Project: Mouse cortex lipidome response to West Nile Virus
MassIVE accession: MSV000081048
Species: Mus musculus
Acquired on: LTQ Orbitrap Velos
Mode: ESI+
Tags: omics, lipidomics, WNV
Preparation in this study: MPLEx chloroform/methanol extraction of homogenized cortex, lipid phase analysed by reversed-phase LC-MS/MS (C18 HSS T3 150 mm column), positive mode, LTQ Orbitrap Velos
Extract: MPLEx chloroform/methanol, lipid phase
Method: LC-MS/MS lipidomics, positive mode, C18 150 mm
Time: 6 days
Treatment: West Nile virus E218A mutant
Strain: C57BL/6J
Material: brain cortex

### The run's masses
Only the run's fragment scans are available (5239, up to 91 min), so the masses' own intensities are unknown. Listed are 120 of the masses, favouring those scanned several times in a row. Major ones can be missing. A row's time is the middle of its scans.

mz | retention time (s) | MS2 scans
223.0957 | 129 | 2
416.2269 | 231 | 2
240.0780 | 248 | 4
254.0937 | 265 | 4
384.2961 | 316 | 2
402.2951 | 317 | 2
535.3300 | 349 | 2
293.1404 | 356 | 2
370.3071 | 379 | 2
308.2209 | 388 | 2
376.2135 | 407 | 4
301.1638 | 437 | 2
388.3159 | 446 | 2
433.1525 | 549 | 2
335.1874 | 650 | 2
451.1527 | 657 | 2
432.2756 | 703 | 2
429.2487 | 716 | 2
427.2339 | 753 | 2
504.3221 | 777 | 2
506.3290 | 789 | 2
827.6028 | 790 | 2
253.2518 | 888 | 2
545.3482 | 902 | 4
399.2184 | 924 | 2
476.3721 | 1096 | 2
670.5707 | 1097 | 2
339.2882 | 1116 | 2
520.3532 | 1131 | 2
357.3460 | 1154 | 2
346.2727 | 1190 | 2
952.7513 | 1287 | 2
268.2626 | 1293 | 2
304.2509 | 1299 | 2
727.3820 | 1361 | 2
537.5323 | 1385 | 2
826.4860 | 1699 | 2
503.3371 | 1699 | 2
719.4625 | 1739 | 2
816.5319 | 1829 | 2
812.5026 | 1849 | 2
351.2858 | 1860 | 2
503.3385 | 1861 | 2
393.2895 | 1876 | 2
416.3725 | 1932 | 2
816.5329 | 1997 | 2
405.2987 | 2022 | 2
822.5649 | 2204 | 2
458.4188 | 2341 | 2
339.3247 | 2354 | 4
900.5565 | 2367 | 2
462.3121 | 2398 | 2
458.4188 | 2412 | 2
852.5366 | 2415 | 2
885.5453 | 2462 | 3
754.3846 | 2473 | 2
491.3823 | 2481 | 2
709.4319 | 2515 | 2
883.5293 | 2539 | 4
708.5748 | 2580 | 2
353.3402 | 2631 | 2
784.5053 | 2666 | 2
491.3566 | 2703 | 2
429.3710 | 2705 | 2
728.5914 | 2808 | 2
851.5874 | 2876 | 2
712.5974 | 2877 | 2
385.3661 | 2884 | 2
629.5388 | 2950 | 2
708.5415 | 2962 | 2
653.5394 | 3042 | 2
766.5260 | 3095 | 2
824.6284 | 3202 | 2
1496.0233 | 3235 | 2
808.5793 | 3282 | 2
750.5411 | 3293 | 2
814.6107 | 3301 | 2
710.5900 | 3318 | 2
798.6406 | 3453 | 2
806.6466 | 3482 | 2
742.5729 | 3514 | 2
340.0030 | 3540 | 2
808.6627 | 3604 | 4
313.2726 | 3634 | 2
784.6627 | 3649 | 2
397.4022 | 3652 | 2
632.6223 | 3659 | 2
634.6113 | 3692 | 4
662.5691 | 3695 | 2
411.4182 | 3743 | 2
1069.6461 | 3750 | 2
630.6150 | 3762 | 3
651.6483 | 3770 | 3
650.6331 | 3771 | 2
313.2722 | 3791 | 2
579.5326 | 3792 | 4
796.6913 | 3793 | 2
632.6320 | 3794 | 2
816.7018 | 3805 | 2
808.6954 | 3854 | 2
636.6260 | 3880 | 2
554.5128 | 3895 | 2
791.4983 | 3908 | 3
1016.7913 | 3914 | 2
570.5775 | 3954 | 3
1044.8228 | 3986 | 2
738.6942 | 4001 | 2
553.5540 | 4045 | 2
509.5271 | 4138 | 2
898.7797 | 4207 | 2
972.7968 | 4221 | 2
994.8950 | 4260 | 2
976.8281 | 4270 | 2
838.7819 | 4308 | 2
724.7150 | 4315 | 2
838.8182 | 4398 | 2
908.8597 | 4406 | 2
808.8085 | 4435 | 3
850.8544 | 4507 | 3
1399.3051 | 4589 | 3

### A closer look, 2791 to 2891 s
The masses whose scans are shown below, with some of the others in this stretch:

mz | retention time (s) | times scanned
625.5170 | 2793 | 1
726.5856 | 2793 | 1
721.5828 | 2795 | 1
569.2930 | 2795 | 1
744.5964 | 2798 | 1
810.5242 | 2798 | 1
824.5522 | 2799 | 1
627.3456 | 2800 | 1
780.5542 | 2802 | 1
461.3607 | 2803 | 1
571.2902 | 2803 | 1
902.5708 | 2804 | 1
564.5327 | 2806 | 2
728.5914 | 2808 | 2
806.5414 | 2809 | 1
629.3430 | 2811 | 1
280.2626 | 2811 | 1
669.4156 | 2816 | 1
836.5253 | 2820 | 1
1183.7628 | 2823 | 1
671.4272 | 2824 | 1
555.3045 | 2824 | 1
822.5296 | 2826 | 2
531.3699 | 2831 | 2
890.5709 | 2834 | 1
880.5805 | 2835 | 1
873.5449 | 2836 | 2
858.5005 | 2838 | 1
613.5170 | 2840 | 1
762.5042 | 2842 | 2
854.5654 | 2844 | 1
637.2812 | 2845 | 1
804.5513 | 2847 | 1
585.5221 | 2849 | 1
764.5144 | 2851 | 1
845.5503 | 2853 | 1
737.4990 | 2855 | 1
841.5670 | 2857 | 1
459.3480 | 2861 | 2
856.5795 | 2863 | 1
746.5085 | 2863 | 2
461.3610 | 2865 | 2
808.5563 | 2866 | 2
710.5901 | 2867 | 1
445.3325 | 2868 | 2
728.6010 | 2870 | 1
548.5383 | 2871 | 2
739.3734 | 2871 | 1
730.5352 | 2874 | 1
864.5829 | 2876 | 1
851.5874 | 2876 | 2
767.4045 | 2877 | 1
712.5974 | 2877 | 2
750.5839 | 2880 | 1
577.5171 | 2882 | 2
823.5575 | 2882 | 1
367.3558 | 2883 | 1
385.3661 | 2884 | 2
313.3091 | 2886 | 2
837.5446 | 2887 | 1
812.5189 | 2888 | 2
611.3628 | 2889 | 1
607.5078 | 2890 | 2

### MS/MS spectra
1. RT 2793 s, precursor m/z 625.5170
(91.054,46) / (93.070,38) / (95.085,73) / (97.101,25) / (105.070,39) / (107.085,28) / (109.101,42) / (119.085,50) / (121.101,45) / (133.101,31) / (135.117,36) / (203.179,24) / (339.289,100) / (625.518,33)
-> C41H69O4+; most likely C41H70O5 as [M+H-H2O]+. No structure assigned. Likely class: Glycerolipids.
Annotated peaks: 91.054: C7H7+; 93.070: C7H9+; 95.085: C7H11+; 97.101: C7H13+; 105.070: C8H9+; 107.085: C8H11+; 109.101: C8H13+; 119.085: C9H11+; 121.101: C9H13+; 133.101: C10H13+; 135.117: C10H15+; 203.179: C15H23+; 339.289: C21H39O3+; 625.518: C41H69O4+ (precursor)

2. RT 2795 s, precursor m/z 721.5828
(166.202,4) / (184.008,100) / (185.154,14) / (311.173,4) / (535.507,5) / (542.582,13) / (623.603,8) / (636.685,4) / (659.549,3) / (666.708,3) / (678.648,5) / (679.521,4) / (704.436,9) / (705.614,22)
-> Tentative composition C39H82N2O7P+. This scan alone may not settle the call.

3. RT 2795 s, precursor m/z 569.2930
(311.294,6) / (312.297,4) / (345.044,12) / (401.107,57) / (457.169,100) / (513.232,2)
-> Formula candidates: C29H45O11+, score 0.77. If right, neutral C29H44O11, [M+H]+. Under C29H45O11+: assigned ions: 457.169 C21H29O11+, 401.107 C17H21O11+, 345.044 C13H13O11+, 311.294 C20H39O2+.

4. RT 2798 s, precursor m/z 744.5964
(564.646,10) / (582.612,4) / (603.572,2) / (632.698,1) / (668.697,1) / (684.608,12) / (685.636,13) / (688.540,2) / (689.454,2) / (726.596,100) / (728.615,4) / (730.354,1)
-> Tentative composition C42H82NO9+.

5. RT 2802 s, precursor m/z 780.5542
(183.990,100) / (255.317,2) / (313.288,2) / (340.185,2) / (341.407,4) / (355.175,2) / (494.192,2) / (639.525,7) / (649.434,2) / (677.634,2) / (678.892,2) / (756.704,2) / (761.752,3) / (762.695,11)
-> Tentative composition C44H79NO8P+. This scan alone may not settle the call.

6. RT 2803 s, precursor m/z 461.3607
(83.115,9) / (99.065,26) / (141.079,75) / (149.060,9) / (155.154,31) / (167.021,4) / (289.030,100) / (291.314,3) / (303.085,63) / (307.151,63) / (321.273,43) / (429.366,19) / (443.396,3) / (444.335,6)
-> Tentative composition C29H49O4+. Another ion of the same compound would help confirm this. Much of the strong signal is not assigned to this ion.

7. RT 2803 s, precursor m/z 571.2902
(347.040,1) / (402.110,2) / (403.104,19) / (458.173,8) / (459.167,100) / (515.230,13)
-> [M+Na]+ of C27H50O7P2; best candidate, uncertain: Belfosdil, CCCCOP(=O)(CC(CCOc1ccccc1)CP(=O)(OCCCC)OCCCC)OCCCC. Likely class: Organic phosphonic acids and derivatives.
Possible structures for C27H50O7P2 [M+Na]+ (probability): Belfosdil, CCCCOP(=O)(CC(CCOc1ccccc1)CP(=O)(OCCCC)OCCCC)OCCCC (57%); not listed (43%)
Annotated peaks: 403.104: C15H26NaO7P2+ (C12H24 lost); 459.167: C19H34NaO7P2+ (C8H16 lost); 515.230: C23H42NaO7P2+ (C4H8 lost)

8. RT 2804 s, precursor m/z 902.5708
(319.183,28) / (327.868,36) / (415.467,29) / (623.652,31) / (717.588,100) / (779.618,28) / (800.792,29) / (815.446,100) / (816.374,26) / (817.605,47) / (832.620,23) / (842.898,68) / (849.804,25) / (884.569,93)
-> Tentative composition C47H85NO13P+. This scan alone may not settle the call.

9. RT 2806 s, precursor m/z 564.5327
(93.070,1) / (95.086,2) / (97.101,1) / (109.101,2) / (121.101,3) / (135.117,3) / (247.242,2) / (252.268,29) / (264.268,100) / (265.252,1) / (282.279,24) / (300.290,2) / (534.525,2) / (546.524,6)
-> Fragments are those of a ceramide. Mass fits Cer 18:1;O2/18:1, C36H69NO3, as [M+H]+.
Annotated peaks: 252.268: C17H34N+; 264.268: C18H34N+; 282.279: C18H36NO+; 546.524: C36H68NO2+ (H2O lost)

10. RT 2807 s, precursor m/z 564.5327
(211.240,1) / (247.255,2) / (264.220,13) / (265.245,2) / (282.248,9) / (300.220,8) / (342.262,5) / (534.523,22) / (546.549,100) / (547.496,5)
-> The ion is C36H70NO3+. This scan alone may not settle the call. Much of the strong signal is not assigned to this ion.

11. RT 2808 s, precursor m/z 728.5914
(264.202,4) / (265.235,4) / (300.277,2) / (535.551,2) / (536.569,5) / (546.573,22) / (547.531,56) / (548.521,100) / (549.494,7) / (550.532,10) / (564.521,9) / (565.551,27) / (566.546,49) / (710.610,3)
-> Tentatively the lipid HexCer 36:2;O2 (C42H79NO8, [M+H]+). The selected precursor is its M+2 isotope peak.

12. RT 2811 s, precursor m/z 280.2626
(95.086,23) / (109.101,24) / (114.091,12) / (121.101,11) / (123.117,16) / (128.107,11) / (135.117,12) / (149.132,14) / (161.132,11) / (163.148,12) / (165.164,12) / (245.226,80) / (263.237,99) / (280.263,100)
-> Probably FA 18:2 amide, C18H33NO, as [M+H]+.
Annotated peaks: 95.086: C7H11+ (C11H23NO lost); 109.101: C8H13+ (C10H21NO lost); 114.091: C6H12NO+ (C12H22 lost); 121.101: C9H13+ (C9H21NO lost); 123.117: C9H15+ (C9H19NO lost); 128.107: C7H14NO+ (C11H20 lost); 135.117: C10H15+ (C8H19NO lost); 149.132: C11H17+ (C7H17NO lost); 163.148: C12H19+ (C6H15NO lost); 165.164: C12H21+ (C6H13NO lost); 245.226: C18H29+ (H2O + NH3 lost); 263.237: C18H31O+ (NH3 lost); 280.263: C18H34NO+ (precursor)

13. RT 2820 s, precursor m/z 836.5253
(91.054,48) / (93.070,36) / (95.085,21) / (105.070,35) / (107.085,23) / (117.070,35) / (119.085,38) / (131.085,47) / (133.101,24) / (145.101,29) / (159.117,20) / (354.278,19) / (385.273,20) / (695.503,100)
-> By mass alone: 159.117 C12H15+, 145.101 C11H13+, 133.101 C10H13+, 131.085 C10H11+, 119.085 C9H11+, 117.070 C9H9+, 107.085 C8H11+, 105.070 C8H9+, 95.085 C7H11+, 93.070 C7H9+, 91.054 C7H7+. Often a marker: 91.054 (benzyl or tropylium); isomers are possible.

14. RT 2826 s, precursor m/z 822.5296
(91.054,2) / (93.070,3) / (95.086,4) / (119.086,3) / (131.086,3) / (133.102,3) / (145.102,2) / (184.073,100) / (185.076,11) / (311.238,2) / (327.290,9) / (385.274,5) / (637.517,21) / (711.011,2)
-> C45H77NO10P+; most likely C45H76NO10P as [M+H]+. No structure assigned. Likely class: Glycerophospholipids.
Annotated peaks: 184.073: C5H15NO4P+; 327.290: C20H39O3+; 385.274: C25H37O3+

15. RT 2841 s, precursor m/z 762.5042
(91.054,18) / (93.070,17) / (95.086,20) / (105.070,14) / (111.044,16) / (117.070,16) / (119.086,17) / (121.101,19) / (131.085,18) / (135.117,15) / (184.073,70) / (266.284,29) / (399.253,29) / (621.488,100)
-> The ion is C43H73NO8P+. Likely class: Glycerophospholipids.
Annotated peaks: 91.054: C7H7+; 93.070: C7H9+; 95.086: C7H11+; 105.070: C8H9+; 111.044: C6H7O2+; 117.070: C9H9+; 119.086: C9H11+; 121.101: C9H13+; 131.085: C10H11+; 135.117: C10H15+; 184.073: C5H15NO4P+; 266.284: C18H36N+; 399.253: C25H35O4+; 621.488: C41H65O4+ (C2H8NO4P lost)

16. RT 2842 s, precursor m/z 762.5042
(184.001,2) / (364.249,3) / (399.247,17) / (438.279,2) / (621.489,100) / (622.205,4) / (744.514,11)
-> phosphatidylethanolamine; PE 38:7; C43H72NO8P; [M+H]+.
Annotated peaks: 621.489: C41H65O4+ (C2H8NO4P lost)

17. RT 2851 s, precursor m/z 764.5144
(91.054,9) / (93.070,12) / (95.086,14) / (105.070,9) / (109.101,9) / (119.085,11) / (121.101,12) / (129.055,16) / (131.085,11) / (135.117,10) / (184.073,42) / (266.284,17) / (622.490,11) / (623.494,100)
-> By mass alone: 135.117 C10H15+, 131.085 C10H11+, 129.055 C6H9O3+, 121.101 C9H13+, 119.085 C9H11+, 109.101 C8H13+, 105.070 C8H9+, 95.086 C7H11+, 93.070 C7H9+, 91.054 C7H7+.

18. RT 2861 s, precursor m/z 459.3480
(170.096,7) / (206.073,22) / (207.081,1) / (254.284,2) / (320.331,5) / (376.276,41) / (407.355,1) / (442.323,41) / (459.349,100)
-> Tentative composition C29H48ClN2+.
Annotated peaks: 170.096: C12H12N+; 206.073: C12H13ClN+; 254.284: C17H36N+; 320.331: C22H42N+ (C7H6ClN lost); 376.276: C24H39ClN+ (C5H9N lost); 442.323: C29H45ClN+ (NH3 lost); 459.349: C29H48ClN2+ (precursor)

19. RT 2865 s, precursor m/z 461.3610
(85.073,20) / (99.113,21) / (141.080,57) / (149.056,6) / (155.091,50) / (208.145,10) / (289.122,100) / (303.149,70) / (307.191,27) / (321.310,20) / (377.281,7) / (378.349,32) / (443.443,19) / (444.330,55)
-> The ion is C29H49O4+. This scan alone may not settle the call. Much of the strong signal is not assigned to this ion.

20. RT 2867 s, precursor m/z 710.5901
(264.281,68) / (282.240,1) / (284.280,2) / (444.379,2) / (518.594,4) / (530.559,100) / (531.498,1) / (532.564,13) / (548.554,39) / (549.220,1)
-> Tentative composition C42H80NO7+. This scan alone may not settle the call.

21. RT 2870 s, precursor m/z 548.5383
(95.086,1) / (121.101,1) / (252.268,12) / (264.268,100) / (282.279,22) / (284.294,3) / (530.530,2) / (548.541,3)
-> Level 3: Cer 18:1;O2/18:0 | C36H71NO3 | [M+H-H2O]+.
Annotated peaks: 252.268: C17H34N+; 264.268: C18H34N+; 282.279: C18H36NO+; 548.541: C36H70NO2+ (precursor)

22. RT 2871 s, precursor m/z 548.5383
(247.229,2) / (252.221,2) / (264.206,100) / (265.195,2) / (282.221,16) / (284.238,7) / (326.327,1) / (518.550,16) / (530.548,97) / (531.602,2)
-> The ion is C36H70NO2+. This scan alone may not settle the call.

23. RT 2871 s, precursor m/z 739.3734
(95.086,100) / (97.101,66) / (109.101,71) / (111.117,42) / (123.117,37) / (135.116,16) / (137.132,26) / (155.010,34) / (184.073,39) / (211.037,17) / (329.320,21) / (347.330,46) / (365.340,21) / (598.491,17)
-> By mass alone: 137.132 C10H17+, 123.117 C9H15+, 111.117 C8H15+, 109.101 C8H13+, 97.101 C7H13+, 95.086 C7H11+.

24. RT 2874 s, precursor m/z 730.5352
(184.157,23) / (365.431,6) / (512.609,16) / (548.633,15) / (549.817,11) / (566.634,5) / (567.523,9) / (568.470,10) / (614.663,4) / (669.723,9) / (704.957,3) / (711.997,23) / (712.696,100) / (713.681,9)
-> Tentative composition C40H77NO8P+. This scan alone may not settle the call. Much of the strong signal is not assigned to this ion.

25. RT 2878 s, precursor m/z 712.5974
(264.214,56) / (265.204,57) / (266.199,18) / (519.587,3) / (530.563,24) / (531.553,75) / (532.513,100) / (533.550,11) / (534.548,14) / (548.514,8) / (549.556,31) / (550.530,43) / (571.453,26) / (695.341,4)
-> Tentative composition C42H80NO7+. The selected precursor is its M+2 isotope peak.

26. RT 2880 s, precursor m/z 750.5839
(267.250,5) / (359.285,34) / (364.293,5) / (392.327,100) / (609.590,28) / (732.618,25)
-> Tentative composition C44H80NO8+. This scan alone may not settle the call.
Annotated peaks: 392.327: C25H44O3+•

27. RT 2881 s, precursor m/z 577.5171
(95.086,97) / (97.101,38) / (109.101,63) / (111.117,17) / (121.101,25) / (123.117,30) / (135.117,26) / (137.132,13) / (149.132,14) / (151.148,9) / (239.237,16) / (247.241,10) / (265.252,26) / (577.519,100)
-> The ion is C37H69O4+. Likely class: Glycerolipids.
Annotated peaks: 95.086: C7H11+; 97.101: C7H13+; 109.101: C8H13+; 111.117: C8H15+; 121.101: C9H13+; 123.117: C9H15+; 135.117: C10H15+; 137.132: C10H17+; 149.132: C11H17+; 151.148: C11H19+; 239.237: C16H31O+; 247.241: C18H31+; 265.252: C18H33O+; 577.519: C37H69O4+ (precursor)

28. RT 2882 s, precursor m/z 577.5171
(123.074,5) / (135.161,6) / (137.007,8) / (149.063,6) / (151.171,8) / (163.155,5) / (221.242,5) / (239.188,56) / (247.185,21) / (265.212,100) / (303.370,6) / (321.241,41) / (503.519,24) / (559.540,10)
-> Tentative composition C37H69O4+.

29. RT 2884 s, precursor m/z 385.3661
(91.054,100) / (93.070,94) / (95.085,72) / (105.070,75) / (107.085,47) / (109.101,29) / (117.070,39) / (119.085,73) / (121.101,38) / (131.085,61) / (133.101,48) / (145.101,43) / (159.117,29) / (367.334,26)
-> Tentative composition C24H49O3+. Another ion of the same compound would help confirm this.
Annotated peaks: 91.054: C7H7+; 93.070: C7H9+; 95.085: C7H11+; 105.070: C8H9+; 107.085: C8H11+; 109.101: C8H13+; 119.085: C9H11+; 121.101: C9H13+; 133.101: C10H13+

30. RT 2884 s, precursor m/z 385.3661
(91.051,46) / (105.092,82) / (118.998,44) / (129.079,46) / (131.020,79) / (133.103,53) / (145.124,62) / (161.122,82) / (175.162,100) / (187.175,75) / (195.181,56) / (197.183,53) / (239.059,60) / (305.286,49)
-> Tentative composition C24H49O3+. Another ion of the same compound would help confirm this. Much of the strong signal is not assigned to this ion.

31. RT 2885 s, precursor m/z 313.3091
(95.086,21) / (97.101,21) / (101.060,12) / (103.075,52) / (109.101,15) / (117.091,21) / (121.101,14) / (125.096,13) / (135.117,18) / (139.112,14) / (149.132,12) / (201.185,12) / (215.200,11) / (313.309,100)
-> The ion is C20H41O2+. Likely class: Fatty Acyls.
Annotated peaks: 95.086: C7H11+; 97.101: C7H13+; 101.060: C5H9O2+; 103.075: C5H11O2+; 109.101: C8H13+; 117.091: C6H13O2+ (C14H28 lost); 121.101: C9H13+; 125.096: C8H13O+; 135.117: C10H15+; 139.112: C9H15O+; 149.132: C11H17+; 201.185: C12H25O2+ (C8H16 lost); 215.200: C13H27O2+ (C7H14 lost); 313.309: C20H41O2+ (precursor)

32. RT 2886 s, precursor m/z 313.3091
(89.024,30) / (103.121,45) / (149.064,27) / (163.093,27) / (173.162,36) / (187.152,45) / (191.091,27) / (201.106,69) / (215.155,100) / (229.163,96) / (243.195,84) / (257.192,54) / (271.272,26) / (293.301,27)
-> Tentative composition C20H41O2+. Much of the strong signal is not assigned to this ion.

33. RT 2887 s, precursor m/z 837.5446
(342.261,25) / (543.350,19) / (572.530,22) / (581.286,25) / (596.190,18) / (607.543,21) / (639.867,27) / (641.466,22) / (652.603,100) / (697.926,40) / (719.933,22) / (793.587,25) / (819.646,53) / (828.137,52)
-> Tentative composition C46H79NO10P+. The selected precursor is its M+1 isotope peak.

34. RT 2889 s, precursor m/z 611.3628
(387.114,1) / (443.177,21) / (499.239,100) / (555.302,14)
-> Tentative composition C40H52O3P+. Likely class: Benzene and substituted derivatives.
Possible structures for C40H51O3P [M+H]+ (probability): CC(C)(C)c1ccc(OP(Oc2ccc(-c3ccccc3)cc2)Oc2ccc(C(C)(C)C)cc2C(C)(C)C)c(C(C)(C)C)c1 (in silico) (10%); not listed (90%)
Annotated peaks: 443.177: C28H28O3P+ (C12H24 lost); 499.239: C32H36O3P+ (C8H16 lost); 555.302: C36H44O3P+ (C4H8 lost)

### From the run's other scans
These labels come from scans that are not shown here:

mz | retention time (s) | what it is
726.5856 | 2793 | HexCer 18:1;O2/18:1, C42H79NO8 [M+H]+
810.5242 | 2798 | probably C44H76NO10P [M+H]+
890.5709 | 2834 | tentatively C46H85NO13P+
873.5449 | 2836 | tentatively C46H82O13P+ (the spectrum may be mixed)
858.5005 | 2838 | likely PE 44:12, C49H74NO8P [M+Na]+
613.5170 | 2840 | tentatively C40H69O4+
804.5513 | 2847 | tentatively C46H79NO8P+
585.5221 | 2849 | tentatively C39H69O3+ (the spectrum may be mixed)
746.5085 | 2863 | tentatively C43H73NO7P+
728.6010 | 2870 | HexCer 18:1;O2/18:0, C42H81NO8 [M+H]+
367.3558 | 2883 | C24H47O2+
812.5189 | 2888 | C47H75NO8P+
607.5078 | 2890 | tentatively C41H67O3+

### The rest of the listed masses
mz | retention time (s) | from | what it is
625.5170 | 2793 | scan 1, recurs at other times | probably C41H70O5 [M+H-H2O]+ (perhaps background, or a peak's tail)
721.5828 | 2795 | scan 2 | tentatively C39H82N2O7P+
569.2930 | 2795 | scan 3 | unknown
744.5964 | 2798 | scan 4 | tentatively C42H82NO9+
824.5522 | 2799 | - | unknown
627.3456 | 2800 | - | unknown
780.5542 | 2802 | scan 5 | tentatively C44H79NO8P+
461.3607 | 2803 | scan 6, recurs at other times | tentatively C29H49O4+ (the spectrum may be mixed) (perhaps background, or a peak's tail)
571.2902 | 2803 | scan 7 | tentatively Belfosdil, C27H50O7P2 [M+Na]+
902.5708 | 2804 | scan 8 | tentatively C47H85NO13P+
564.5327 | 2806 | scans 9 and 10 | Cer 18:1;O2/18:1, C36H69NO3 [M+H]+
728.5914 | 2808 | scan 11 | perhaps an isotope peak of C42H80NO8+
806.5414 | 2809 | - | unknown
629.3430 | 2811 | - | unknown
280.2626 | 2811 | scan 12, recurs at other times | likely FA 18:2 amide, C18H33NO [M+H]+ (perhaps background, or a peak's tail)
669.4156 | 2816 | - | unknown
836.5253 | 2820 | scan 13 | unknown
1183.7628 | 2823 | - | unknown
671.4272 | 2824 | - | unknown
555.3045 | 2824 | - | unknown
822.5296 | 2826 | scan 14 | probably C45H76NO10P [M+H]+
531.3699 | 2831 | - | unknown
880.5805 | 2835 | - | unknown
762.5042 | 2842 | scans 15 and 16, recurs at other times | PE 38:7, C43H72NO8P [M+H]+ (perhaps background, or a peak's tail)
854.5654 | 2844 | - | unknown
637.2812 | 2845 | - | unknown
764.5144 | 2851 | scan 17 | unknown
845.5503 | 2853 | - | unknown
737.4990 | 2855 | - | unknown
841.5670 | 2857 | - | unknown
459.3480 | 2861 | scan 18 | tentatively C29H48ClN2+
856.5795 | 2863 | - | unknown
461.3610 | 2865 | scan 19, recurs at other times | probably C29H49O4+ (the spectrum may be mixed) (perhaps background, or a peak's tail)
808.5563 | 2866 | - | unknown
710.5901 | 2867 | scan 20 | tentatively C42H80NO7+
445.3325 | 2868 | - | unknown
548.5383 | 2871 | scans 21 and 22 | Cer 18:1;O2/18:0, C36H71NO3 [M+H-H2O]+
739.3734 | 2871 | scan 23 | unknown
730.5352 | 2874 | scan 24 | tentatively C40H77NO8P+ (the spectrum may be mixed)
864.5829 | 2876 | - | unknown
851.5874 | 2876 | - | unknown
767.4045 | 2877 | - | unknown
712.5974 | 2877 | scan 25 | perhaps an isotope peak of C42H80NO7+
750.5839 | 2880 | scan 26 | tentatively C44H80NO8+
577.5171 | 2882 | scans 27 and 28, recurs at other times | C37H69O4+ (perhaps background, or a peak's tail)
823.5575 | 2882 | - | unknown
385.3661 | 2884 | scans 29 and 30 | tentatively C24H49O3+
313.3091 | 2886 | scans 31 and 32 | C20H41O2+
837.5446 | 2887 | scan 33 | perhaps an isotope peak of C46H79NO10P+
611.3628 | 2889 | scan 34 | tentatively C40H52O3P+